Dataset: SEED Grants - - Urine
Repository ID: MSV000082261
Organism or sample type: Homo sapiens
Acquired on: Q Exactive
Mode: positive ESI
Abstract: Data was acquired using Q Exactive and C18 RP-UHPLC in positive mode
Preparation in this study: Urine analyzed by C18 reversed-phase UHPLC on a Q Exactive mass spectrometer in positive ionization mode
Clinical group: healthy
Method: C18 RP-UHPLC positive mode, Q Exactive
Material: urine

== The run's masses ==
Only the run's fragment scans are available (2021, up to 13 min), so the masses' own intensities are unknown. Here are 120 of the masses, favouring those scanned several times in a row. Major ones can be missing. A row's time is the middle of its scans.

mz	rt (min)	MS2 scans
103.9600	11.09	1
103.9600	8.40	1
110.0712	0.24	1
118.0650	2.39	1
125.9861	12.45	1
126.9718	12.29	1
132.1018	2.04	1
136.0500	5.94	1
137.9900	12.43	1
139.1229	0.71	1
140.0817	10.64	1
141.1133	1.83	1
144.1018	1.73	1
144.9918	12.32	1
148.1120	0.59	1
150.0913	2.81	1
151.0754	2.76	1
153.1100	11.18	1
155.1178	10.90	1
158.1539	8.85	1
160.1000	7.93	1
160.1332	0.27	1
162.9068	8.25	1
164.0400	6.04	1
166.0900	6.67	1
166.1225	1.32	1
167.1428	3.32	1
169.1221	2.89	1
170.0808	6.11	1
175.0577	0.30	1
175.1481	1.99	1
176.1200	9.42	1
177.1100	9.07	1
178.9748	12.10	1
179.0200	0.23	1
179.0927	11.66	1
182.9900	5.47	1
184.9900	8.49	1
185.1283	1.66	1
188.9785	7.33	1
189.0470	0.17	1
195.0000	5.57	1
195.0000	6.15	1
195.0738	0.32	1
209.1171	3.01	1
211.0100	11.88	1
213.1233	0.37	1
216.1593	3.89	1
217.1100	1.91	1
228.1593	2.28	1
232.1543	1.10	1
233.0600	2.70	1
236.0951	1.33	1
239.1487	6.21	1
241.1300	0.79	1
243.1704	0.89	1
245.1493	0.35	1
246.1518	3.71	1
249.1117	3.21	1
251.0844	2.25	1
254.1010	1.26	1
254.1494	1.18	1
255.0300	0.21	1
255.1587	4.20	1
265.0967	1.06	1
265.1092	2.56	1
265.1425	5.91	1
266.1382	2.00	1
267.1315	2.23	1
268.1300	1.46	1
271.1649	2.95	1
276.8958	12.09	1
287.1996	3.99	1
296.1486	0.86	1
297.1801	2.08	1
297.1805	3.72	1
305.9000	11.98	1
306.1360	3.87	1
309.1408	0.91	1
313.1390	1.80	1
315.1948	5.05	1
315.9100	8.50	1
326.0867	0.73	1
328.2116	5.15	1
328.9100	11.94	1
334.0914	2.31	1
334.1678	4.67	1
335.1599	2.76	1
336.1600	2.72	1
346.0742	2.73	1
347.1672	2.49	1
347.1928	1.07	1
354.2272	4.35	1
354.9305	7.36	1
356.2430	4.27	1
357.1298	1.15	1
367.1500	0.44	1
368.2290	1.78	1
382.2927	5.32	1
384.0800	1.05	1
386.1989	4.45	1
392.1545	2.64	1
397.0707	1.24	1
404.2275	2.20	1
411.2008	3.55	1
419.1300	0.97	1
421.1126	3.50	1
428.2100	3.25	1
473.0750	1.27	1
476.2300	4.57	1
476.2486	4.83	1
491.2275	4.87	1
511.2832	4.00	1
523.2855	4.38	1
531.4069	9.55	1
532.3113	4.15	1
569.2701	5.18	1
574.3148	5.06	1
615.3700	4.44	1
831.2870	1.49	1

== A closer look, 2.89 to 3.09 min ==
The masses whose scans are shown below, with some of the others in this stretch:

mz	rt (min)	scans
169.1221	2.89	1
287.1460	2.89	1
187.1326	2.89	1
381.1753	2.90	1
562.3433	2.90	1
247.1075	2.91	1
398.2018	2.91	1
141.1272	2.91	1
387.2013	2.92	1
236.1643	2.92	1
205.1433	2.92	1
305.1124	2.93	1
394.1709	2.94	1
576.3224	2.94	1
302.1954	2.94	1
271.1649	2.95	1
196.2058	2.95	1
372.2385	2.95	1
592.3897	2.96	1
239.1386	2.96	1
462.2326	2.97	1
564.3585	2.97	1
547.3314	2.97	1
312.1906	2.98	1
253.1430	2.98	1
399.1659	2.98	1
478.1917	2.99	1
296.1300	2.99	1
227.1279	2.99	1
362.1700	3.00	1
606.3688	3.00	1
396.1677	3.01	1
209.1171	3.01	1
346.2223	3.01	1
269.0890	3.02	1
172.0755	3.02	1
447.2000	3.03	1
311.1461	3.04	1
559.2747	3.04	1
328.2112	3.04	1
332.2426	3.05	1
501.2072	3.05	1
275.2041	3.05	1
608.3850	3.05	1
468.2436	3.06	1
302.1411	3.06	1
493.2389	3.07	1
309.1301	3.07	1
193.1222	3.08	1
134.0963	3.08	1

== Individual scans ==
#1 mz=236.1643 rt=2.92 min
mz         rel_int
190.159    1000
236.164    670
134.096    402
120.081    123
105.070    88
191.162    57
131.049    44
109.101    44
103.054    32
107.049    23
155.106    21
Level 3: related to the [M+H]+ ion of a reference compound, CCC=CCCCNC(Cc1ccccc1)C(=O)O, with -C2H2 (-26.0157 Da). (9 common, 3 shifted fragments) Likely C14H21NO2, observed as [M+H]+. Suggests C2H2 fewer. The scaffold is a hypothesis.
Peak assignments: 103.054 C8H7+ | 105.070 C8H9+ | 107.049 C7H7O+ | 120.081 C8H10N+ | 134.096 C9H12N+ | 190.159 C13H20N+ (loss of CH2O2) | 236.164 C14H22NO2+ (precursor)

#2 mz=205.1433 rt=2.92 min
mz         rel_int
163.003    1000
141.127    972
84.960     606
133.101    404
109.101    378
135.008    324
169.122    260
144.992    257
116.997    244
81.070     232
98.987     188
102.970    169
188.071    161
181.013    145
The ion is C10H21O4+. A better scan would help confirm this. Much of the strong signal is not assigned to this ion.

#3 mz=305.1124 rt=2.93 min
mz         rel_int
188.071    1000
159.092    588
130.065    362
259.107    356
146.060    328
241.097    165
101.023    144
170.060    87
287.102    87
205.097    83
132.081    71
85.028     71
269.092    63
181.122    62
2-(3-carboxypropanoylamino)-3-indol-3-ylpropanoic acid, C15H16N2O5, [M+H]+, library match (level 2). SMILES O=C(O)CCC(O)=NC(Cc1c[nH]c2ccccc12)C(=O)O. Class: Organic acids and derivatives / Carboxylic acids and derivatives.
Peak assignments: 101.023 C4H5O3+ | 130.065 C9H8N+ indolylmethyl (quinolinium) | 132.081 C9H10N+ (*Cc1c[nH]c2ccccc12) | 146.060 C9H8NO+ | 159.092 C10H11N2+ tryptophan immonium | 170.060 C11H8NO+ | 188.071 C11H10NO2+ (*C(Cc1c[nH]c2ccccc12)C(=O)O) | 205.097 C11H13N2O2+ | 241.097 C14H13N2O2+ (loss of CH2O2 + H2O) | 259.107 C14H15N2O3+ (loss of CH2O2) | 269.092 C15H13N2O3+ (loss of 2 H2O) | 287.102 C15H15N2O4+ (loss of H2O)

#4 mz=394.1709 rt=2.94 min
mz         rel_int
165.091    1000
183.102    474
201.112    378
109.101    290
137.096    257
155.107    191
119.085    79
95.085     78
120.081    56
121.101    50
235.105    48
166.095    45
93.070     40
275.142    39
Ion C16H28NO10+, likely [M+NH4]+ of C16H24O10; structure open. Confidence 0.95.
Peak assignments: 95.085 C7H11+ | 109.101 C8H13+ | 119.085 C9H11+ | 121.101 C9H13+ | 137.096 C9H13O+ | 155.107 C9H15O2+ | 165.091 C10H13O2+ | 183.102 C10H15O3+ | 201.112 C10H17O4+

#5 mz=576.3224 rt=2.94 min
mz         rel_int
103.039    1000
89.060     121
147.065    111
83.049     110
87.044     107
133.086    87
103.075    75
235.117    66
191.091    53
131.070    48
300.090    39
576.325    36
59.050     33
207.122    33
Ion C24H50NO14+, likely [M+NH4]+ of C24H46O14; structure open. Confidence 0.84. Class: Carboxylic acids and derivatives.
Peak assignments: 83.049 C5H7O+ | 87.044 C4H7O2+ | 89.060 C4H9O2+ | 103.039 C4H7O3+ | 103.075 C5H11O2+ | 131.070 C6H11O3+ | 133.086 C6H13O3+ | 147.065 C6H11O4+ | 191.091 C8H15O5+ | 235.117 C10H19O6+ | 576.325 C24H50NO14+ (precursor)
Structure candidates for C24H46O14 [M+NH4]+, most likely first: COC(=O)CCOCCOCCOCCOCCOCCOCCOCCOCCOCCOCC(=O)O 27% | O=CCOCCOCCOCCOCCOCCOCCOCCOCCOCCOCCOCC(=O)O 14% | CC(=O)OCCOCCOCCOCCOCCOCCOCCOCCOCCOCCOCC(=O)O 14% | COC(=O)COCCOCCOCCOCCOCCOCCOCCOCCOCCOCC(=O)OC 4% | something else 41%

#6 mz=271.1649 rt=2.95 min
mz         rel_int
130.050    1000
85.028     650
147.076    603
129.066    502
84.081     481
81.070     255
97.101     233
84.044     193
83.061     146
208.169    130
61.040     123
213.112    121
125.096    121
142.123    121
The ion is C13H23N2O4+. Confidence 1.00. Class: Carboxylic acids and derivatives.
Peak assignments: 81.070 C6H9+ | 83.061 C4H7N2+ | 84.044 C4H6NO+ | 84.081 C5H10N+ | 85.028 C4H5O2+ | 97.101 C7H13+ | 125.096 C8H13O+ | 129.066 C5H9N2O2+ | 130.050 C5H8NO3+ | 142.123 C8H16NO+ | 147.076 C5H11N2O3+ | 213.112 C11H17O4+ (loss of C2H6N2)

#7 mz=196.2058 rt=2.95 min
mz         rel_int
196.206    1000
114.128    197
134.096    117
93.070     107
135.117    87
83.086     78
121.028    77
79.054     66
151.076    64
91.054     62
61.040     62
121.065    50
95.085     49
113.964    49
Ion C13H26N+, likely [M+H]+ of C13H25N; structure open.

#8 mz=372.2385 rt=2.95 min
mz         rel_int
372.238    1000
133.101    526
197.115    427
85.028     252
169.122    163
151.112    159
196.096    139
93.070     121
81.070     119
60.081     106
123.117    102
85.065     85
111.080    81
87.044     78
CAR 12:2;O2, C19H33NO6, [M+H]+; acylcarnitine by its class-specific fragments.
Peak assignments: 60.081 C3H10N+ | 81.070 C6H9+ | 85.028 C4H5O2+ | 85.065 C5H9O+ | 87.044 C4H7O2+ | 93.070 C7H9+ | 111.080 C7H11O+ | 123.117 C9H15+ | 133.101 C10H13+ | 151.112 C10H15O+ | 169.122 C10H17O2+ | 196.096 C10H14NO3+ | 372.238 C19H34NO6+ (precursor)

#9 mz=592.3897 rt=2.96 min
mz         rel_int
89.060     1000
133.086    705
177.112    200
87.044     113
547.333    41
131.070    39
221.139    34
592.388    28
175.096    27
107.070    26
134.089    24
Ion C26H58NO13+, likely [M+NH4]+ of C26H54O13; structure open. Confidence 0.77. Class: Organooxygen compounds.
Peak assignments: 87.044 C4H7O2+ | 89.060 C4H9O2+ | 133.086 C6H13O3+ | 177.112 C8H17O4+ | 547.333 C24H51O13+ (loss of C2H7N) | 592.388 C26H58NO13+ (precursor)
Structure candidates for C26H54O13 [M+NH4]+, most likely first: CCOCCOCCOCCOCCOCCOCCOCCOCCOCCOCCOCCOCCO 43% | OCCOCCOCCOCCOCCOCCCCOCCOCCOCCOCCOCCOCCO 5% | something else 52%

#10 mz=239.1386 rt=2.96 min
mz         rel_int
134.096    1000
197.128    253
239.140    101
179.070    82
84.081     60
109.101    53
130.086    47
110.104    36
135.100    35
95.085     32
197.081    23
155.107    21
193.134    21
Ion C12H19N2O3+, likely [M+H]+ of C12H18N2O3; structure open. Confidence 0.97. Class: Carboxylic acids and derivatives.
Peak assignments: 84.081 C5H10N+ | 109.101 C8H13+ | 130.086 C6H12NO2+ | 134.096 C9H12N+ | 179.070 C10H11O3+ (loss of C2H8N2) | 197.128 C10H17N2O2+ (loss of C2H2O) | 239.140 C12H19N2O3+ (precursor)
Structure candidates for C12H18N2O3 [M+H]+, most likely first: CC(=O)NC(CCCCn1cccc1)C(=O)O (in silico) 13% | CC(=O)c1cccn1CCCCC(N)C(=O)O (in silico) 6% | something else 81%

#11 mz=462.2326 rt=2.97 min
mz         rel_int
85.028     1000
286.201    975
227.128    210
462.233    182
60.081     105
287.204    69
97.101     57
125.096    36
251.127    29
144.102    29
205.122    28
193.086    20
Ion C21H36NO10+, likely [M+H]+ of C21H35NO10; structure open. Confidence 0.86. Class: Fatty Acyls.
Peak assignments: 60.081 C3H10N+ | 85.028 C4H5O2+ | 97.101 C7H13+ | 227.128 C12H19O4+ | 286.201 C15H28NO4+ | 462.233 C21H36NO10+ (precursor)

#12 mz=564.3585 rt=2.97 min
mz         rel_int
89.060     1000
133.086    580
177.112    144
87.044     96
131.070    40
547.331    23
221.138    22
[M+NH4]+ of dodecaethylene glycol (C24H50O13); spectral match. OCCOCCOCCOCCOCCOCCOCCOCCOCCOCCOCCOCCO. Compound class: Organooxygen compounds.
Peak assignments: 87.044 C4H7O2+ | 89.060 C4H9O2+ (*CCOCCO) | 131.070 C6H11O3+ | 133.086 C6H13O3+ (*CCOCCOCCO) | 177.112 C8H17O4+ (*CCOCCOCCOCCO) | 221.138 C10H21O5+ (*CCOCCOCCOCCOCCO) | 547.331 C24H51O13+ (loss of NH3)

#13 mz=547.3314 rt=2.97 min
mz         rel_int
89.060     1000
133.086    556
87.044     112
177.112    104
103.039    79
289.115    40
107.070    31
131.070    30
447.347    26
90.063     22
Elutes with scan 12, and together they fit one molecule, C24H50O13, as [M+NH4]+ there and [M+H]+ here. Likely dodecaethylene glycol, OCCOCCOCCOCCOCCOCCOCCOCCOCCOCCOCCOCCO (C24H50O13, [M+H]+). Confidence 0.84. Class: Organooxygen compounds.
Peak assignments: 87.044 C4H7O2+ | 89.060 C4H9O2+ (*CCOCCO) | 103.039 C4H7O3+ | 133.086 C6H13O3+ (*CCOCCOCCO) | 177.112 C8H17O4+ (*CCOCCOCCOCCO)
Structure candidates for C24H50O13 [M+H]+, most likely first: dodecaethylene glycol, OCCOCCOCCOCCOCCOCCOCCOCCOCCOCCOCCOCCO 84% | something else 16%

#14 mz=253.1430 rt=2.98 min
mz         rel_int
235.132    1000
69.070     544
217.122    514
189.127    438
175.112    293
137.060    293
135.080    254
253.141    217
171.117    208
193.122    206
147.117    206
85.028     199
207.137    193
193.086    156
Ion C14H21O4+, likely [M+H]+ of C14H20O4; structure open. Confidence 0.95.
Peak assignments: 69.070 C5H9+ | 85.028 C4H5O2+ | 135.080 C9H11O+ | 137.060 C8H9O2+ | 147.117 C11H15+ | 171.117 C13H15+ | 175.112 C12H15O+ (loss of C2H6O3) | 189.127 C13H17O+ (loss of CH2O2 + H2O) | 193.086 C11H13O3+ (loss of C3H8O) | 193.122 C12H17O2+ (loss of C2H4O2) | 207.137 C13H19O2+ (loss of CH2O2) | 217.122 C14H17O2+ (loss of 2 H2O) | 235.132 C14H19O3+ (loss of H2O) | 253.141 C14H21O4+ (precursor)

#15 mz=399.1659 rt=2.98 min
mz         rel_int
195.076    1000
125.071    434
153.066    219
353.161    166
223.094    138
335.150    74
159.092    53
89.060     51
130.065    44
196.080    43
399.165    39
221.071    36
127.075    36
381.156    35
Ion C20H23N4O5+, likely [M+H]+ of C20H22N4O5; structure open. Confidence 1.00. Class: Carboxylic acids and derivatives.
Peak assignments: 125.071 C6H9N2O+ | 130.065 C9H8N+ | 153.066 C7H9N2O2+ | 159.092 C10H11N2+ | 195.076 C9H11N2O3+ | 223.094 C10H13N3O3+• | 335.150 C19H19N4O2+ (loss of CH2O2 + H2O) | 353.161 C19H21N4O3+ (loss of CH2O2) | 399.165 C20H23N4O5+ (precursor)
Structure candidates for C20H22N4O5 [M+H]+, most likely first: O=C(CC1NC(=O)C2CCCN2C1=O)NC(Cc1c[nH]c2ccccc12)C(=O)O (in silico) 21% | something else 79%

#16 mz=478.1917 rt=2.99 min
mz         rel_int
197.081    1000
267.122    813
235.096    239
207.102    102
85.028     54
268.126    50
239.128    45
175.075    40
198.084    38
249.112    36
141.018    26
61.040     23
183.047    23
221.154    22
Ion C20H32NO12+, likely [M+NH4]+ of C20H28O12; structure open. Confidence 0.95.
Peak assignments: 85.028 C4H5O2+ | 175.075 C11H11O2+ | 197.081 C10H13O4+ | 207.102 C12H15O3+ | 235.096 C13H15O4+ | 239.128 C13H19O4+ | 267.122 C14H19O5+

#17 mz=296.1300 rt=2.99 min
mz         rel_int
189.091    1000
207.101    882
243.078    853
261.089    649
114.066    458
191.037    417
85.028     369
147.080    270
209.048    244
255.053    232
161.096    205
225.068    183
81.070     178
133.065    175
Low-mass fragments fit 85.028 C4H5O2+, 81.070 C6H9+.

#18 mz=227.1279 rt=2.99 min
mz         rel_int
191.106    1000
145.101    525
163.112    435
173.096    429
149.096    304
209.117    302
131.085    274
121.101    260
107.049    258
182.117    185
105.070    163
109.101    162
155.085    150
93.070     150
The ion is C12H19O4+. May be an in-source fragment. Confidence 1.00.
Peak assignments: 93.070 C7H9+ | 105.070 C8H9+ | 107.049 C7H7O+ | 109.101 C8H13+ | 121.101 C9H13+ | 131.085 C10H11+ | 145.101 C11H13+ | 149.096 C10H13O+ (loss of C2H6O3) | 155.085 C12H11+ | 163.112 C11H15O+ (loss of CH2O2 + H2O) | 173.096 C12H13O+ (loss of 3 H2O) | 191.106 C12H15O2+ (loss of 2 H2O) | 209.117 C12H17O3+ (loss of H2O)

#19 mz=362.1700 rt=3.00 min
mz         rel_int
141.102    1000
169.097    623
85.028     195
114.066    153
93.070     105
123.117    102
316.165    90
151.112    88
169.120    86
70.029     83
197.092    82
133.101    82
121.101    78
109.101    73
Tentative formulas, best first: C18H24N3O5+, score 0.66. Top candidate: [M+H]+ of C18H23N3O5. Assuming C18H24N3O5+: peaks explained: 316.165 C17H22N3O3+, 197.092 C9H13N2O3+, 169.097 C8H13N2O2+, 151.112 C10H15O+, 141.102 C7H13N2O+, 133.101 C10H13+, 123.117 C9H15+, 121.101 C9H13+, 114.066 C4H8N3O+, 109.101 C8H13+, 93.070 C7H9+, 85.028 C4H5O2+, 70.029 C3H4NO+.

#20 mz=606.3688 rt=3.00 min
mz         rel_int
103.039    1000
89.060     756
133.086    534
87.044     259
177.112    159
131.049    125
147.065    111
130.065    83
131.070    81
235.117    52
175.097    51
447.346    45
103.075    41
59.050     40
Ion C26H56NO14+, likely [M+NH4]+ of C26H52O14; structure open. Confidence 0.99.
Peak assignments: 59.050 C3H7O+ | 87.044 C4H7O2+ | 89.060 C4H9O2+ | 103.039 C4H7O3+ | 103.075 C5H11O2+ | 131.049 C9H7O+ | 131.070 C6H11O3+ | 133.086 C6H13O3+ | 147.065 C6H11O4+ | 175.097 C8H15O4+ | 177.112 C8H17O4+ | 235.117 C10H19O6+
Structure candidates for C26H52O14 [M+NH4]+, most likely first: CCOC(=O)COCCOCCOCCOCCOCCOCCOCCOCCOCCOCCOCCO (in silico) 11% | COC(=O)CCOCCOCCOCCOCCOCCOCCOCCOCCOCCOCCOCCO 6% | something else 83%

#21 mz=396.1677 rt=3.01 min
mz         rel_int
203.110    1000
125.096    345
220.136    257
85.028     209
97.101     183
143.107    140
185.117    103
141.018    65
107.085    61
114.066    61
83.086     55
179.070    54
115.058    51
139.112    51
Ion formula probably C16H30NO8S+. Confidence 0.78.
Peak assignments: 83.086 C6H11+ | 85.028 C4H5O2+ | 97.101 C7H13+ | 107.085 C8H11+ | 115.058 C6H11S+ | 125.096 C8H13O+ | 139.112 C9H15O+ | 141.018 C6H5O4+ | 143.107 C8H15O2+ | 179.070 C10H11O3+ | 185.117 C10H17O3+ | 203.110 C10H19O2S+ | 220.136 C10H22NO2S+

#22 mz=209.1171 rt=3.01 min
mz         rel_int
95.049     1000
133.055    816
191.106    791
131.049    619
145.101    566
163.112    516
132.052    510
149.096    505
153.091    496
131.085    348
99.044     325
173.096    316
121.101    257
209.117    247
The ion is C12H17O3+. Confidence 1.00.
Peak assignments: 95.049 C6H7O+ | 99.044 C5H7O2+ | 121.101 C9H13+ (loss of C3H4O3) | 131.049 C9H7O+ | 131.085 C10H11+ (loss of C2H6O3) | 145.101 C11H13+ (loss of CH2O2 + H2O) | 149.096 C10H13O+ (loss of C2H4O2) | 153.091 C9H13O2+ (loss of C3H4O) | 163.112 C11H15O+ (loss of CH2O2) | 173.096 C12H13O+ (loss of 2 H2O) | 191.106 C12H15O2+ (loss of H2O) | 209.117 C12H17O3+ (precursor)

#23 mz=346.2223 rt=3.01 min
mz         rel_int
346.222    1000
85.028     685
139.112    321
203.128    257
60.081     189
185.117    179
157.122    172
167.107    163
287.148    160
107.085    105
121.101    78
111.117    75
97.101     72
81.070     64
Lipid: CAR 10:1;O2 (C17H31NO6, [M+H]+).
Peak assignments: 60.081 C3H10N+ | 81.070 C6H9+ | 85.028 C4H5O2+ | 97.101 C7H13+ | 107.085 C8H11+ | 111.117 C8H15+ | 121.101 C9H13+ | 139.112 C9H15O+ | 157.122 C9H17O2+ | 167.107 C10H15O2+ | 185.117 C10H17O3+ | 203.128 C10H19O4+ | 287.148 C14H23O6+ (loss of C3H9N) | 346.222 C17H32NO6+ (precursor)

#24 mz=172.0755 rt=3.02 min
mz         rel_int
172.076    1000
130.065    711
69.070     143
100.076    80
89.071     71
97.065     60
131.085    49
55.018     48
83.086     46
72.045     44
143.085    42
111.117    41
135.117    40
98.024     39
The ion is C11H10NO+. Confidence 0.90.
Peak assignments: 55.018 C3H3O+ | 72.045 C3H6NO+ | 130.065 C9H8N+ (loss of C2H2O) | 172.076 C11H10NO+ (precursor)

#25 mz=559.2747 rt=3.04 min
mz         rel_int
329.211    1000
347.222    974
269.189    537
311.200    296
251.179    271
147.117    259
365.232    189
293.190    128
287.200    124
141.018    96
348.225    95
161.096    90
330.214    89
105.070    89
Ion C27H43O12+, likely [M+H]+ of C27H42O12; structure open. Confidence 0.95. Class: Steroids and steroid derivatives.
Peak assignments: 105.070 C8H9+ | 141.018 C6H5O4+ | 147.117 C11H15+ | 161.096 C11H13O+ | 251.179 C19H23+ | 269.189 C19H25O+ | 287.200 C19H27O2+ | 293.190 C21H25O+ | 329.211 C21H29O3+ | 347.222 C21H31O4+ | 365.232 C21H33O5+

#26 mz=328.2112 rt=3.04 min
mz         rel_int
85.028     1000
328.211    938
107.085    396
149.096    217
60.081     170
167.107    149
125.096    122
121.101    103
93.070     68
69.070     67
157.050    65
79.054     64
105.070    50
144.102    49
Elutes with scan 23, and the two masses fit one molecule, C17H31NO6, as [M+H]+ there and [M+H-H2O]+ here. Without that clue: [M+H]+ of CAR 10:2;O, C17H29NO5 (rule-based lipid annotation).
Peak assignments: 60.081 C3H10N+ | 69.070 C5H9+ | 79.054 C6H7+ | 85.028 C4H5O2+ | 93.070 C7H9+ | 105.070 C8H9+ | 107.085 C8H11+ | 121.101 C9H13+ | 125.096 C8H13O+ | 144.102 C7H14NO2+ | 149.096 C10H13O+ | 157.050 C7H9O4+ | 167.107 C10H15O2+ | 328.211 C17H30NO5+ (precursor)

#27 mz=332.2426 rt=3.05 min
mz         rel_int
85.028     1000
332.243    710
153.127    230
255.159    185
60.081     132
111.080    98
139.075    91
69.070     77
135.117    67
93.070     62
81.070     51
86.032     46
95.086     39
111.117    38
Fragments are those of a acylcarnitine. Mass fits CAR 10:0;O, C17H33NO5, as [M+H]+.
Peak assignments: 60.081 C3H10N+ | 69.070 C5H9+ | 81.070 C6H9+ | 85.028 C4H5O2+ | 93.070 C7H9+ | 111.080 C7H11O+ | 135.117 C10H15+ | 139.075 C8H11O2+ | 153.127 C10H17O+ | 255.159 C14H23O4+ | 332.243 C17H34NO5+ (precursor)

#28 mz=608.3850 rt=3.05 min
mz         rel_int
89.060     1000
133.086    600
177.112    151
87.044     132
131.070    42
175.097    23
C26H54O14, [M+NH4]+: HO-PEG13-OH or an isomer (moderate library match). OCCOCCOCCOCCOCCOCCOCCOCCOCCOCCOCCOCCOCCO.
Peak assignments: 87.044 C4H7O2+ | 89.060 C4H9O2+ | 133.086 C6H13O3+ | 177.112 C8H17O4+

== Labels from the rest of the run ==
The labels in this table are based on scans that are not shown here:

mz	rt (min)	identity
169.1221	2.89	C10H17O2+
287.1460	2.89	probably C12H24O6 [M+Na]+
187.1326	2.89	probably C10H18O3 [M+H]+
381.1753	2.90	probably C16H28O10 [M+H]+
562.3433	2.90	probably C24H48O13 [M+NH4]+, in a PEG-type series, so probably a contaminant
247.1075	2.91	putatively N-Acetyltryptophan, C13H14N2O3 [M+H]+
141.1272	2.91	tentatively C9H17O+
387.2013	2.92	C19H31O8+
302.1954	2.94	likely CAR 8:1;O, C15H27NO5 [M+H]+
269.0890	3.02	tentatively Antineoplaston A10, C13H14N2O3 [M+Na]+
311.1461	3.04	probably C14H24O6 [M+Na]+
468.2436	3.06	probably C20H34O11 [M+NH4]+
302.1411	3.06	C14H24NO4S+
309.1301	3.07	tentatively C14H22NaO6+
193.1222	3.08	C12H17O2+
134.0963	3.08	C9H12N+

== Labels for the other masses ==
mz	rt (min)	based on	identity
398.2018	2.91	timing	probably [M+NH4]+ of the molecule that gives 381.1753 (C16H28O10)
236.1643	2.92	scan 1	probably C14H21NO2 [M+H]+
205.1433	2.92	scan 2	probably C10H21O4+ (the spectrum may be mixed)
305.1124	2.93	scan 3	putatively 2-(3-carboxypropanoylamino)-3-indol-3-ylpropanoic acid, C15H16N2O5 [M+H]+
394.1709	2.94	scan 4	probably C16H24O10 [M+NH4]+
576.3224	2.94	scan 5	probably C24H46O14 [M+NH4]+
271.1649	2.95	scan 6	C13H23N2O4+
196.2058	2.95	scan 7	probably C13H25N [M+H]+
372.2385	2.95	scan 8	CAR 12:2;O2, C19H33NO6 [M+H]+
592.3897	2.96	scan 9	probably C26H54O13 [M+NH4]+
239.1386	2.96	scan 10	probably C12H18N2O3 [M+H]+
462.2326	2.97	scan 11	probably C21H35NO10 [M+H]+
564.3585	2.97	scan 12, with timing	probably [M+NH4]+ of the molecule that gives 547.3314 (likely dodecaethylene glycol), usually a lab contaminant
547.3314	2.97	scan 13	likely dodecaethylene glycol, C24H50O13 [M+H]+, usually a lab contaminant
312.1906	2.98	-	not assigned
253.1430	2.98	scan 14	probably C14H20O4 [M+H]+
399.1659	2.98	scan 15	probably C20H22N4O5 [M+H]+
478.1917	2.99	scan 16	probably C20H28O12 [M+NH4]+
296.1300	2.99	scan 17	not assigned
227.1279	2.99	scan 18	C12H19O4+
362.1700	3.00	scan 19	not assigned
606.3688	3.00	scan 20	probably C26H52O14 [M+NH4]+, in a PEG-type series, so probably a contaminant
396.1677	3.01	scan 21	tentatively C16H30NO8S+
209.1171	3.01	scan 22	C12H17O3+
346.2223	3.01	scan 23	CAR 10:1;O2, C17H31NO6 [M+H]+
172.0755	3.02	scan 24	C11H10NO+
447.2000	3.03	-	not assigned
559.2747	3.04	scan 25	probably C27H42O12 [M+H]+
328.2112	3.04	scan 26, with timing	CAR 10:2;O, C17H29NO5 [M+H]+, though it may just be [M+H-H2O]+ of the molecule that gives 346.2223 (CAR 10:1;O2)
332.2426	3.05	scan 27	CAR 10:0;O, C17H33NO5 [M+H]+
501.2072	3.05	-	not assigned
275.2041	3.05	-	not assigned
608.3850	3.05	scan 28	tentatively HO-PEG13-OH or an isomer, C26H54O14 [M+NH4]+, usually a lab contaminant
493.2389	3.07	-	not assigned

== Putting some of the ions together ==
- At 2.90 min, 2 masses probably come from one molecule, C16H28O10: 381.1753 [M+H]+ and 398.2018 [M+NH4]+.
- At 2.97 min, 2 masses probably come from one molecule, likely dodecaethylene glycol (C24H50O13), usually a lab contaminant: 547.3314 [M+H]+ and 564.3585 [M+NH4]+.